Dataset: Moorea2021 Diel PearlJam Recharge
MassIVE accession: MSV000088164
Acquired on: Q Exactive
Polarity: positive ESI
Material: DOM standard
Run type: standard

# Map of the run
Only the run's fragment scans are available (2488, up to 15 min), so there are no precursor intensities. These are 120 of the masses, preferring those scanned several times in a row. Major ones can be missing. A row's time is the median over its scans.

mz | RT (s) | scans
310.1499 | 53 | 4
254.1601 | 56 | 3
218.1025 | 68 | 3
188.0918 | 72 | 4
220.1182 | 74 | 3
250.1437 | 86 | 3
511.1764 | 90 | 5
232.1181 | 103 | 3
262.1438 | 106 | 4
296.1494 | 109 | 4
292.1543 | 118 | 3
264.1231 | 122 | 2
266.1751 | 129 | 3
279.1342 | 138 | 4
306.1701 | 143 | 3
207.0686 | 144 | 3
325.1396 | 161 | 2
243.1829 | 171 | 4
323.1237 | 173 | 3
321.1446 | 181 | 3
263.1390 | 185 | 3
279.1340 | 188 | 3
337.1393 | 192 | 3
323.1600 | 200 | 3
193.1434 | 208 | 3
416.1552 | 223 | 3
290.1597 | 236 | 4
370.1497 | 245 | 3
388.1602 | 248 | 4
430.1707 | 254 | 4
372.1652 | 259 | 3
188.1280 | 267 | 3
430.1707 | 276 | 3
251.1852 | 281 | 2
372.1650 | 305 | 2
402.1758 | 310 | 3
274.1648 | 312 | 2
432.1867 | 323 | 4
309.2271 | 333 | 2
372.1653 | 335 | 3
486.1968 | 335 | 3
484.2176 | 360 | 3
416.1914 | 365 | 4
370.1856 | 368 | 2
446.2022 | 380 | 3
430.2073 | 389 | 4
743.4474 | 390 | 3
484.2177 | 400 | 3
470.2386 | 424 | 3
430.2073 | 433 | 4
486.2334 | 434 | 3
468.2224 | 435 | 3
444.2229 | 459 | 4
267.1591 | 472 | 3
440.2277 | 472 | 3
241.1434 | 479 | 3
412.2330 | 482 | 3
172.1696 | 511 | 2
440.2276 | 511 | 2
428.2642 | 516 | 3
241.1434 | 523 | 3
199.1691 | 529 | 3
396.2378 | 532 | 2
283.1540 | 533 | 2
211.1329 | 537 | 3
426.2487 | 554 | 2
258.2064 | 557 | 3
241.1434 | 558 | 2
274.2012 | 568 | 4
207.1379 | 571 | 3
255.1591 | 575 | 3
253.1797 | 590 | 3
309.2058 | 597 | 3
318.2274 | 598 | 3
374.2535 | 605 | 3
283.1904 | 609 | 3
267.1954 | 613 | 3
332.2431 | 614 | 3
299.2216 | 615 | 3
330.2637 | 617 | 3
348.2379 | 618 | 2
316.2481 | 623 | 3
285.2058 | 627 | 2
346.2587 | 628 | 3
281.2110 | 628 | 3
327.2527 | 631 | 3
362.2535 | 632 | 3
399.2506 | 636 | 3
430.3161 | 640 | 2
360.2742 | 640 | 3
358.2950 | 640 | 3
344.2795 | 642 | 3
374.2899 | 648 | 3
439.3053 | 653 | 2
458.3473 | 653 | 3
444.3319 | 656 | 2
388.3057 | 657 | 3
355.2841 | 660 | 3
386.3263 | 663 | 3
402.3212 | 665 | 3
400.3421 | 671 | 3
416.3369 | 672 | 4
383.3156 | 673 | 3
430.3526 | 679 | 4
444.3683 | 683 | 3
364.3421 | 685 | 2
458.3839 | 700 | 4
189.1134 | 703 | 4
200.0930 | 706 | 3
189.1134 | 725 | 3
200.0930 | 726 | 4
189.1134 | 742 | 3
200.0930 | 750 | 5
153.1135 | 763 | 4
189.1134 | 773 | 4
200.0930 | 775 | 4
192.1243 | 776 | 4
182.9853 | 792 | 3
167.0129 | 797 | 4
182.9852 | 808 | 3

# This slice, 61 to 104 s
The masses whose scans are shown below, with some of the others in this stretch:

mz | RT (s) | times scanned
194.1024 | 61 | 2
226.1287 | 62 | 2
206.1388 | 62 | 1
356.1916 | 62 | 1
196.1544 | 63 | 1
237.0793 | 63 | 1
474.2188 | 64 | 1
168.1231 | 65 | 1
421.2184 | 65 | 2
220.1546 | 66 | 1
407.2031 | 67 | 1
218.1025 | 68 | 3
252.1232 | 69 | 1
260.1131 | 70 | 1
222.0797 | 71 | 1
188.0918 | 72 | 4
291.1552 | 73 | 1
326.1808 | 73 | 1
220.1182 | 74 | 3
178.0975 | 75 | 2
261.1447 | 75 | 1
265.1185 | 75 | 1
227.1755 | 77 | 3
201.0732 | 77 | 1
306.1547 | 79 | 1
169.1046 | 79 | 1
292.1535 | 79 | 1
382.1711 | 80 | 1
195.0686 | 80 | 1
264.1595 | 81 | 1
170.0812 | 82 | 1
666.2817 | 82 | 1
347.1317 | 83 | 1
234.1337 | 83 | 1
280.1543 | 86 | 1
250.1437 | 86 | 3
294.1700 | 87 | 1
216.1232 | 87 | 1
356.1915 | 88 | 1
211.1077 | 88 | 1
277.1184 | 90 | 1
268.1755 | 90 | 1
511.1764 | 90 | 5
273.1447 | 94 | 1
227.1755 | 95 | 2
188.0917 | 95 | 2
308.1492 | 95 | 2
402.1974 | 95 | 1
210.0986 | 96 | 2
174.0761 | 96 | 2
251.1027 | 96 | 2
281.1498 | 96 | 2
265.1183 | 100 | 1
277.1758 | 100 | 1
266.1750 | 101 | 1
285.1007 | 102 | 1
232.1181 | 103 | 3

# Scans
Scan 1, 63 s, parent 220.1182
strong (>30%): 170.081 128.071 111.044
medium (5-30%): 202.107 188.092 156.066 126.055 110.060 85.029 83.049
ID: Likely formula C9H17NO5 ([M+H]+, ion C9H18NO5+). Likely class: Organooxygen compounds.
Peak formulas, by exact mass:
83.049 C5H7O+
85.029 C4H5O2+
110.060 C6H8NO+
111.044 C6H7O2+
126.055 C6H8NO2+
128.071 C6H10NO2+ loss of C3H8O3
156.066 C7H10NO3+
170.081 C8H12NO3+
188.092 C8H14NO4+ loss of CH4O
202.107 C9H16NO4+ loss of H2O

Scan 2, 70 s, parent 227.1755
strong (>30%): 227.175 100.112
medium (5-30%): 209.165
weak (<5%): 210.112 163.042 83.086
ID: The ion is C12H23N2O2+.
Peak formulas, by exact mass:
100.112 C6H14N+
209.165 C12H21N2O+ loss of H2O
227.175 C12H23N2O2+ precursor

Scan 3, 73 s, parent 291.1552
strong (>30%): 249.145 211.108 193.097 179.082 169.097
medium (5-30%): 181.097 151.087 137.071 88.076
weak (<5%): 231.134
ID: Likely formula C12H22N2O6 ([M+H]+, ion C12H23N2O6+).
Peak formulas, by exact mass:
88.076 C4H10NO+
137.071 C7H9N2O+
151.087 C8H11N2O+
169.097 C8H13N2O2+
179.082 C9H11N2O2+
181.097 C9H13N2O2+
193.097 C10H13N2O2+
211.108 C10H15N2O3+
231.134 C10H19N2O4+ loss of C2H4O2
249.145 C10H21N2O5+ loss of C2H2O

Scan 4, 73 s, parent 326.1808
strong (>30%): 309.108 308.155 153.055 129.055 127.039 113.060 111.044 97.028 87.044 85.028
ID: Tentative composition C13H28NO8+. This spectrum alone may not be enough to confirm it.
Peak formulas, by exact mass:
85.028 C4H5O2+
87.044 C4H7O2+
97.028 C5H5O2+
111.044 C6H7O2+
113.060 C6H9O2+
127.039 C6H7O3+
129.055 C6H9O3+
153.055 C8H9O3+

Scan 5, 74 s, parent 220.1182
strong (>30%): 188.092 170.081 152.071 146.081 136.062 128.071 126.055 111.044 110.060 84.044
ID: Likely formula C9H17NO5 ([M+H]+, ion C9H18NO5+). Likely class: Organooxygen compounds.
Peak formulas, by exact mass:
84.044 C4H6NO+
110.060 C6H8NO+
111.044 C6H7O2+
126.055 C6H8NO2+
128.071 C6H10NO2+ loss of C3H8O3
146.081 C6H12NO3+ loss of C3H6O2
152.071 C8H10NO2+
170.081 C8H12NO3+
188.092 C8H14NO4+ loss of CH4O

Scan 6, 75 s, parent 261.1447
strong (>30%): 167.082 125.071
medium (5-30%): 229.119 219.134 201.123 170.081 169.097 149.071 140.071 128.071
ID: Likely formula C11H20N2O5 ([M+H]+, ion C11H21N2O5+).
Peak formulas, by exact mass:
125.071 C6H9N2O+
128.071 C6H10NO2+
140.071 C7H10NO2+
149.071 C8H9N2O+
167.082 C8H11N2O2+
169.097 C8H13N2O2+ loss of C3H8O3
170.081 C8H12NO3+ loss of C3H9NO2
201.123 C9H17N2O3+ loss of C2H4O2
219.134 C9H19N2O4+ loss of C2H2O
229.119 C10H17N2O4+ loss of CH4O

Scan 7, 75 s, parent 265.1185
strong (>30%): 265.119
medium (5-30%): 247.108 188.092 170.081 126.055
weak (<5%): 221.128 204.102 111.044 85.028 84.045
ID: The ion is C13H17N2O4+.
Peak formulas, by exact mass:
84.045 C4H6NO+
85.028 C4H5O2+
111.044 C6H7O2+
126.055 C6H8NO2+
170.081 C8H12NO3+ loss of C5H5NO
188.092 C8H14NO4+ loss of C5H3N
204.102 C12H14NO2+ loss of CH3NO2
221.128 C12H17N2O2+ loss of CO2
247.108 C13H15N2O3+ loss of H2O
265.119 C13H17N2O4+ precursor

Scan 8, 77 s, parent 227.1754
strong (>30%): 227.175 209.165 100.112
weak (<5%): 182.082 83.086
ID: [M+H]+ of C12H22N2O2; best candidate, uncertain: 1,8-diazacyclotetradecane-2,7-dione, O=C1CCCCC(=O)NCCCCCCN1.
Possible structures for C12H22N2O2 [M+H]+ (probability):
1,8-diazacyclotetradecane-2,7-dione, O=C1CCCCC(=O)NCCCCCCN1 (63%)
not listed (37%)
Peak formulas, by exact mass:
100.112 C6H14N+
209.165 C12H21N2O+ loss of H2O
227.175 C12H23N2O2+ precursor

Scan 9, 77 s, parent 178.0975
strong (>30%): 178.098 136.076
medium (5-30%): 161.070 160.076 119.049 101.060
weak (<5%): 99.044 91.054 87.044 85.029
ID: The ion is C9H12N3O+.
Peak formulas, by exact mass:
91.054 C7H7+ loss of C2H5N3O
119.049 C8H7O+ loss of CH5N3
136.076 C8H10NO+ loss of CH2N2
161.070 C9H9N2O+ loss of NH3
178.098 C9H12N3O+ precursor

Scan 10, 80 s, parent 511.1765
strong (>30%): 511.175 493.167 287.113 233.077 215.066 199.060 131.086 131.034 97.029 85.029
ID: Losses from the precursor: H2O to 493.167. Fragments with one fitting formula: 131.086 C10H11+, 131.034 C5H7O4+, 97.029 C5H5O2+, 85.029 C4H5O2+.

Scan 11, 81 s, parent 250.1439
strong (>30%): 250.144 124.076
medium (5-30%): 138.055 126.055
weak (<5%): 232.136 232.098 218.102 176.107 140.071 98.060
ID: The ion is C14H20NO3+.
Peak formulas, by exact mass:
98.060 C5H8NO+
124.076 C7H10NO+
126.055 C6H8NO2+
138.055 C7H8NO2+
140.071 C7H10NO2+
176.107 C11H14NO+ loss of C3H6O2
250.144 C14H20NO3+ precursor

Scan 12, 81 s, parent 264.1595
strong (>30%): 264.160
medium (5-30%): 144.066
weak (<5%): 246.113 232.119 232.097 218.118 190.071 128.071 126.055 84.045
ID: The ion is C15H22NO3+.
Peak formulas, by exact mass:
84.045 C4H6NO+
126.055 C6H8NO2+
128.071 C6H10NO2+
144.066 C6H10NO3+
218.118 C13H16NO2+ loss of C2H6O
264.160 C15H22NO3+ precursor

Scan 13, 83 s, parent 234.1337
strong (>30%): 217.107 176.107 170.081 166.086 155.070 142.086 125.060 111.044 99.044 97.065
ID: The ion is C10H20NO5+.
Peak formulas, by exact mass:
97.065 C6H9O+
99.044 C5H7O2+
111.044 C6H7O2+
125.060 C7H9O2+
142.086 C7H12NO2+ loss of C3H8O3
155.070 C8H11O3+
166.086 C9H12NO2+
170.081 C8H12NO3+
217.107 C10H17O5+ loss of NH3

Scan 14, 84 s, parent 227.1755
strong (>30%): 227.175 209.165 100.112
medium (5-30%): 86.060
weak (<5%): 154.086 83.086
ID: The ion is C12H23N2O2+.
Peak formulas, by exact mass:
86.060 C4H8NO+
100.112 C6H14N+
209.165 C12H21N2O+ loss of H2O
227.175 C12H23N2O2+ precursor

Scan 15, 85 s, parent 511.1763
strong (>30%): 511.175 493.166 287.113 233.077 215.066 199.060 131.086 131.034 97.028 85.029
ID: Formula candidates: C19H31N2O14+, score 0.83. Assuming C19H31N2O14+: peaks explained: 493.166 C19H29N2O13+, 287.113 C13H19O7+, 233.077 C8H13N2O6+, 215.066 C8H11N2O5+, 199.060 C9H11O5+, 131.086 C10H11+, 131.034 C5H7O4+, 97.028 C5H5O2+, 85.029 C4H5O2+. Losses from the precursor: H2O to 493.166.

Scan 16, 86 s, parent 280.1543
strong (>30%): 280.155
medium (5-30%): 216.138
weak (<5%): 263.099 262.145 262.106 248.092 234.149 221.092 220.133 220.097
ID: The ion is C15H22NO4+.
Peak formulas, by exact mass:
216.138 C14H18NO+ loss of CH2O2 + H2O
220.097 C12H14NO3+ loss of C3H8O
220.133 C13H18NO2+ loss of C2H4O2
234.149 C14H20NO2+ loss of CH2O2
262.145 C15H20NO3+ loss of H2O
280.155 C15H22NO4+ precursor

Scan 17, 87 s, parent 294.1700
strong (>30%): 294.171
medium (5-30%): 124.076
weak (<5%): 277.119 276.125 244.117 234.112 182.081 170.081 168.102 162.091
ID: Tentative composition C16H24NO4+.
Peak formulas, by exact mass:
124.076 C7H10NO+
162.091 C10H12NO+
168.102 C9H14NO2+
170.081 C8H12NO3+
182.081 C9H12NO3+
234.112 C13H16NO3+ loss of C3H8O
294.171 C16H24NO4+ precursor

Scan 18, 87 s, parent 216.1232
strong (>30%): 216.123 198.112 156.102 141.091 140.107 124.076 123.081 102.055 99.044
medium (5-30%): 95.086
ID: Likely formula C10H17NO4 ([M+H]+, ion C10H18NO4+). Likely class: Carboxylic acids and derivatives.
Peak formulas, by exact mass:
95.086 C7H11+
99.044 C5H7O2+
102.055 C4H8NO2+
123.081 C8H11O+ loss of C2H7NO3
124.076 C7H10NO+ loss of C3H8O3
140.107 C8H14NO+ loss of C2H4O3
141.091 C8H13O2+ loss of C2H5NO2
156.102 C8H14NO2+ loss of C2H4O2
198.112 C10H16NO3+ loss of H2O
216.123 C10H18NO4+ precursor

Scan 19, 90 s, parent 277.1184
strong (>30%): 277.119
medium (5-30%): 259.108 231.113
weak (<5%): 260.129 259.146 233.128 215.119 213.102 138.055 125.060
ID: The ion is C14H17N2O4+.
Peak formulas, by exact mass:
125.060 C7H9O2+
138.055 C7H8NO2+
213.102 C13H13N2O+ loss of CH2O2 + H2O
215.119 C13H15N2O+ loss of CH2O3
231.113 C13H15N2O2+ loss of CH2O2
233.128 C13H17N2O2+ loss of CO2
259.108 C14H15N2O3+ loss of H2O
277.119 C14H17N2O4+ precursor

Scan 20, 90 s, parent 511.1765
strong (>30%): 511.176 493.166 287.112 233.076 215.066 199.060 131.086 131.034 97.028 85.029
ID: Formula candidates: C19H31N2O14+, score 0.87. Assuming C19H31N2O14+: peaks explained: 493.166 C19H29N2O13+, 287.112 C13H19O7+, 233.076 C8H13N2O6+, 215.066 C8H11N2O5+, 199.060 C9H11O5+, 131.086 C10H11+, 131.034 C5H7O4+, 97.028 C5H5O2+, 85.029 C4H5O2+. Losses from the precursor: H2O to 493.166.

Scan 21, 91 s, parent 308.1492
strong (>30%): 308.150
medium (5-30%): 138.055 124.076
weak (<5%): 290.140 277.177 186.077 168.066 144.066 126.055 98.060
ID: The ion is C16H22NO5+.
Possible structures for C16H23NO6 [M+H-H2O]+ (probability):
CC(=O)NC1C(Oc2ccc(C)c(C)c2)OC(CO)C(O)C1O (8%)
CC(=O)NC1C(Oc2ccc(C)cc2C)OC(CO)C(O)C1O (5%)
CC(=O)NC1C(Oc2cc(C)ccc2C)OC(CO)C(O)C1O (5%)
CCc1cccc(OC2OC(CO)C(O)C(O)C2NC(C)=O)c1 (4%)
not listed (78%)
Peak formulas, by exact mass:
98.060 C5H8NO+
124.076 C7H10NO+
126.055 C6H8NO2+
138.055 C7H8NO2+
144.066 C6H10NO3+
168.066 C8H10NO3+
186.077 C8H12NO4+
308.150 C16H22NO5+ precursor

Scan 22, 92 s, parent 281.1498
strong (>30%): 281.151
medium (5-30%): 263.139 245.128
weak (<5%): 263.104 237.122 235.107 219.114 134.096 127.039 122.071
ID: The ion is C14H21N2O4+.
Possible structures for C14H20N2O4 [M+H]+ (probability):
NCCCC(NC(Cc1ccccc1)C(=O)O)C(=O)O (16%)
2,5-bis(propylamino)terephthalic acid, CCCNc1cc(C(=O)O)c(NCCC)cc1C(=O)O (9%)
not listed (75%)
Peak formulas, by exact mass:
127.039 C6H7O3+
134.096 C9H12N+
219.114 C12H15N2O2+ loss of C2H6O2
235.107 C12H15N2O3+ loss of C2H6O
245.128 C14H17N2O2+ loss of 2 H2O
263.139 C14H19N2O3+ loss of H2O
281.151 C14H21N2O4+ precursor

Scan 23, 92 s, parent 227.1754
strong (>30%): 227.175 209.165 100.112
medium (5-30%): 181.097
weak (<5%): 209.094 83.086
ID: The ion is C12H23N2O2+.
Peak formulas, by exact mass:
83.086 C6H11+
100.112 C6H14N+
209.165 C12H21N2O+ loss of H2O
227.175 C12H23N2O2+ precursor

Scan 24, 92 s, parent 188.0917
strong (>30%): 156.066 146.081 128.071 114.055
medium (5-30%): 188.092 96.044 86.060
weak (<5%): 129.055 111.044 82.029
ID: The ion is C8H14NO4+. Likely class: Organooxygen compounds.
Peak formulas, by exact mass:
86.060 C4H8NO+
96.044 C5H6NO+ loss of C3H8O3
111.044 C6H7O2+ loss of C2H7NO2
114.055 C5H8NO2+ loss of C3H6O2
128.071 C6H10NO2+ loss of C2H4O2
146.081 C6H12NO3+ loss of C2H2O
156.066 C7H10NO3+ loss of CH4O
188.092 C8H14NO4+ precursor

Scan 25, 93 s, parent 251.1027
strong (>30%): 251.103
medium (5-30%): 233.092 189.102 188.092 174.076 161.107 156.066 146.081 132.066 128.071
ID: The ion is C12H15N2O4+.
Peak formulas, by exact mass:
128.071 C6H10NO2+
132.066 C5H10NO3+
146.081 C6H12NO3+
156.066 C7H10NO3+ loss of C5H5NO
161.107 C10H13N2+ loss of C2H2O4
174.076 C7H12NO4+ loss of C5H3N
189.102 C11H13N2O+ loss of CH2O3
233.092 C12H13N2O3+ loss of H2O
251.103 C12H15N2O4+ precursor

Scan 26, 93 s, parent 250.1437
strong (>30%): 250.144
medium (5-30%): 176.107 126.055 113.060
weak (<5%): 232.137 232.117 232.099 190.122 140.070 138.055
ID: The ion is C14H20NO3+.
Peak formulas, by exact mass:
113.060 C6H9O2+
126.055 C6H8NO2+
138.055 C7H8NO2+
140.070 C7H10NO2+
176.107 C11H14NO+ loss of C3H6O2
190.122 C12H16NO+ loss of C2H4O2
250.144 C14H20NO3+ precursor

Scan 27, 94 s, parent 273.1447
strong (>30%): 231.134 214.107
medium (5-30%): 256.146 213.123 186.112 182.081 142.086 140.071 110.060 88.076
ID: The ion is C12H21N2O5+.
Peak formulas, by exact mass:
88.076 C4H10NO+
110.060 C6H8NO+
140.071 C7H10NO2+
142.086 C7H12NO2+
182.081 C9H12NO3+ loss of C3H9NO2
186.112 C9H16NO3+ loss of C3H5NO2
213.123 C10H17N2O3+ loss of C2H4O2
214.107 C10H16NO4+ loss of C2H5NO
231.134 C10H19N2O4+ loss of C2H2O

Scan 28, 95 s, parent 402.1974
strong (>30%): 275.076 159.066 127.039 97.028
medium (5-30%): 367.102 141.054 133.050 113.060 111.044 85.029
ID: Fragments with one fitting formula: 159.066 C7H11O4+, 141.054 C7H9O3+, 133.050 C5H9O4+, 127.039 C6H7O3+, 113.060 C6H9O2+, 111.044 C6H7O2+, 97.028 C5H5O2+, 85.029 C4H5O2+.

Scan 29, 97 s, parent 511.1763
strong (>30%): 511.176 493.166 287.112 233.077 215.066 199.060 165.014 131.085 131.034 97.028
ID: Losses from the precursor: H2O to 493.166. Fragments with one fitting formula: 131.085 C10H11+, 131.034 C5H7O4+, 97.028 C5H5O2+.

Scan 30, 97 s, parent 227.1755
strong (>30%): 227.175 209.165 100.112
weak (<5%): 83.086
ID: [M+H]+ of C12H22N2O2; best candidate, uncertain: 1,8-diazacyclotetradecane-2,7-dione, O=C1CCCCC(=O)NCCCCCCN1.
Possible structures for C12H22N2O2 [M+H]+ (probability):
1,8-diazacyclotetradecane-2,7-dione, O=C1CCCCC(=O)NCCCCCCN1 (62%)
not listed (38%)
Peak formulas, by exact mass:
83.086 C6H11+
100.112 C6H14N+
209.165 C12H21N2O+ loss of H2O
227.175 C12H23N2O2+ precursor

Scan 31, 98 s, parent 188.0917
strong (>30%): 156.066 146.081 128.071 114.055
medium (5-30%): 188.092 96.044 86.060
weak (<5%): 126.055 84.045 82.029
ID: The ion is C8H14NO4+.
Peak formulas, by exact mass:
82.029 C4H4NO+
86.060 C4H8NO+
96.044 C5H6NO+ loss of C3H8O3
114.055 C5H8NO2+ loss of C3H6O2
126.055 C6H8NO2+ loss of C2H6O2
128.071 C6H10NO2+ loss of C2H4O2
146.081 C6H12NO3+ loss of C2H2O
156.066 C7H10NO3+ loss of CH4O
188.092 C8H14NO4+ precursor

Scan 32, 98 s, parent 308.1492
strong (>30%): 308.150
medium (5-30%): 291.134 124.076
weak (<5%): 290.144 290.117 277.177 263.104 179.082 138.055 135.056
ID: Tentative composition C16H22NO5+.

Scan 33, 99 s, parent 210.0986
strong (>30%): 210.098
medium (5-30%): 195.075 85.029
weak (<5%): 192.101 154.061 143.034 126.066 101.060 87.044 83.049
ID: Likely formula C8H11N5O2 ([M+H]+, ion C8H12N5O2+).
Peak formulas, by exact mass:
83.049 C5H7O+
85.029 C4H5O2+
87.044 C4H7O2+
101.060 C5H9O2+
126.066 C5H8N3O+ loss of C3H4N2O
154.061 C6H8N3O2+ loss of C2H4N2
195.075 C7H9N5O2+•
210.098 C8H12N5O2+ precursor

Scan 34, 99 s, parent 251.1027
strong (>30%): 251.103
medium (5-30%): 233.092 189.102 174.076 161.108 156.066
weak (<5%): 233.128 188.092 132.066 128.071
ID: The ion is C12H15N2O4+.
Peak formulas, by exact mass:
128.071 C6H10NO2+
132.066 C5H10NO3+
156.066 C7H10NO3+ loss of C5H5NO
161.108 C10H13N2+ loss of C2H2O4
174.076 C7H12NO4+ loss of C5H3N
189.102 C11H13N2O+ loss of CH2O3
233.092 C12H13N2O3+ loss of H2O
251.103 C12H15N2O4+ precursor

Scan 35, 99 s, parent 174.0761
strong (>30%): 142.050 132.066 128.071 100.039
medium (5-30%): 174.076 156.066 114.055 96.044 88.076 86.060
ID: The ion is C7H12NO4+.
Peak formulas, by exact mass:
86.060 C4H8NO+ loss of C3H4O3
88.076 C4H10NO+ loss of C3H2O3
96.044 C5H6NO+ loss of C2H6O3
100.039 C4H6NO2+ loss of C3H6O2
114.055 C5H8NO2+ loss of C2H4O2
128.071 C6H10NO2+ loss of CH2O2
132.066 C5H10NO3+ loss of C2H2O
142.050 C6H8NO3+ loss of CH4O
156.066 C7H10NO3+ loss of H2O
174.076 C7H12NO4+ precursor

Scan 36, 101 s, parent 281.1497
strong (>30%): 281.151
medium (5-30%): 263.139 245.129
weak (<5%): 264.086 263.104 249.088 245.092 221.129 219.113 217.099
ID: The ion is C14H21N2O4+.
Possible structures for C14H20N2O4 [M+H]+ (probability):
NCCCC(NC(Cc1ccccc1)C(=O)O)C(=O)O (16%)
2,5-bis(propylamino)terephthalic acid, CCCNc1cc(C(=O)O)c(NCCC)cc1C(=O)O (9%)
not listed (75%)
Peak formulas, by exact mass:
219.113 C12H15N2O2+ loss of C2H6O2
221.129 C12H17N2O2+ loss of C2H4O2
245.129 C14H17N2O2+ loss of 2 H2O
263.139 C14H19N2O3+ loss of H2O
281.151 C14H21N2O4+ precursor

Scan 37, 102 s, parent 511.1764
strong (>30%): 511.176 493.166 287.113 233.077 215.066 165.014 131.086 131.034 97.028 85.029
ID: Formula candidates: C19H31N2O14+, score 0.86. Assuming C19H31N2O14+: assigned ions: 493.166 C19H29N2O13+, 287.113 C13H19O7+, 233.077 C8H13N2O6+, 215.066 C8H11N2O5+, 165.014 C3H5N2O6+, 131.086 C10H11+, 131.034 C5H7O4+, 97.028 C5H5O2+, 85.029 C4H5O2+. Losses from the precursor: H2O to 493.166.

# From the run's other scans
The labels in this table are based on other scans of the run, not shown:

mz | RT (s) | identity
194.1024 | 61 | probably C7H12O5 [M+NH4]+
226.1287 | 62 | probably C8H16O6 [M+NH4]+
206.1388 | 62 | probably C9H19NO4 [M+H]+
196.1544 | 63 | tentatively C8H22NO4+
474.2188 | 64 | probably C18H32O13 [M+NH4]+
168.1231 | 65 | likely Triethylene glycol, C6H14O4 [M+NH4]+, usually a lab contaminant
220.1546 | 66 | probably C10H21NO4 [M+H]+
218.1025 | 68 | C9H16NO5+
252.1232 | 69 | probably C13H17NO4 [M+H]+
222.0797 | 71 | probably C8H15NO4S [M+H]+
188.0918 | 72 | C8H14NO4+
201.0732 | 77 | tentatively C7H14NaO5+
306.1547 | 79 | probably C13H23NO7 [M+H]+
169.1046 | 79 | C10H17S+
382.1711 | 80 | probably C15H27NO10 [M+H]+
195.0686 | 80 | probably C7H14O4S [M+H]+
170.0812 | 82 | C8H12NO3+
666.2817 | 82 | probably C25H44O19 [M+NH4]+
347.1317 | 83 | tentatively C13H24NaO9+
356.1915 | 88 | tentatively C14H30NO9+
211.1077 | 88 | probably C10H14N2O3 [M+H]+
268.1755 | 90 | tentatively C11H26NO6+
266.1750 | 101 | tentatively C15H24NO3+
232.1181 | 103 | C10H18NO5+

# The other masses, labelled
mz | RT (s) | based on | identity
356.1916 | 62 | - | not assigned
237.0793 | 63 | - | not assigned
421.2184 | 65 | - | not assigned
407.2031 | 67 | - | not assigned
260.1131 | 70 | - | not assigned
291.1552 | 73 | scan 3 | probably C12H22N2O6 [M+H]+
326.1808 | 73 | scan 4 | tentatively C13H28NO8+
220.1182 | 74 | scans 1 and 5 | probably C9H17NO5 [M+H]+
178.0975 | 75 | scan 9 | C9H12N3O+
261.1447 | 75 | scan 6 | probably C11H20N2O5 [M+H]+
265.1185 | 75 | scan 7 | C13H17N2O4+
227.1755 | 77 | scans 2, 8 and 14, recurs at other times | tentatively 1,8-diazacyclotetradecane-2,7-dione, C12H22N2O2 [M+H]+, usually a lab contaminant (perhaps background, or a peak's tail)
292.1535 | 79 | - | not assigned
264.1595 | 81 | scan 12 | C15H22NO3+
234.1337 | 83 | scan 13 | C10H20NO5+
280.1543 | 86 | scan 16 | C15H22NO4+
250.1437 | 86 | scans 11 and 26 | C14H20NO3+
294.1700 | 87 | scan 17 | tentatively C16H24NO4+
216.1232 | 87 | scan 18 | probably C10H17NO4 [M+H]+
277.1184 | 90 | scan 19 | C14H17N2O4+
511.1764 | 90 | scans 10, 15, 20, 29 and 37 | not assigned
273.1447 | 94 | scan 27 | C12H21N2O5+
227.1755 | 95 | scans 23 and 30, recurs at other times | tentatively 1,8-diazacyclotetradecane-2,7-dione, C12H22N2O2 [M+H]+, usually a lab contaminant (perhaps background, or a peak's tail)
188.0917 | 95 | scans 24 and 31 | C8H14NO4+
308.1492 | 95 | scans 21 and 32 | C16H22NO5+
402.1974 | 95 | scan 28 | not assigned
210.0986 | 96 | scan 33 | probably C8H11N5O2 [M+H]+
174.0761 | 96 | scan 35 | C7H12NO4+
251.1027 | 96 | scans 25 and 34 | C12H15N2O4+
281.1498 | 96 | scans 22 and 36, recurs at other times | C14H21N2O4+ (perhaps background, or a peak's tail)
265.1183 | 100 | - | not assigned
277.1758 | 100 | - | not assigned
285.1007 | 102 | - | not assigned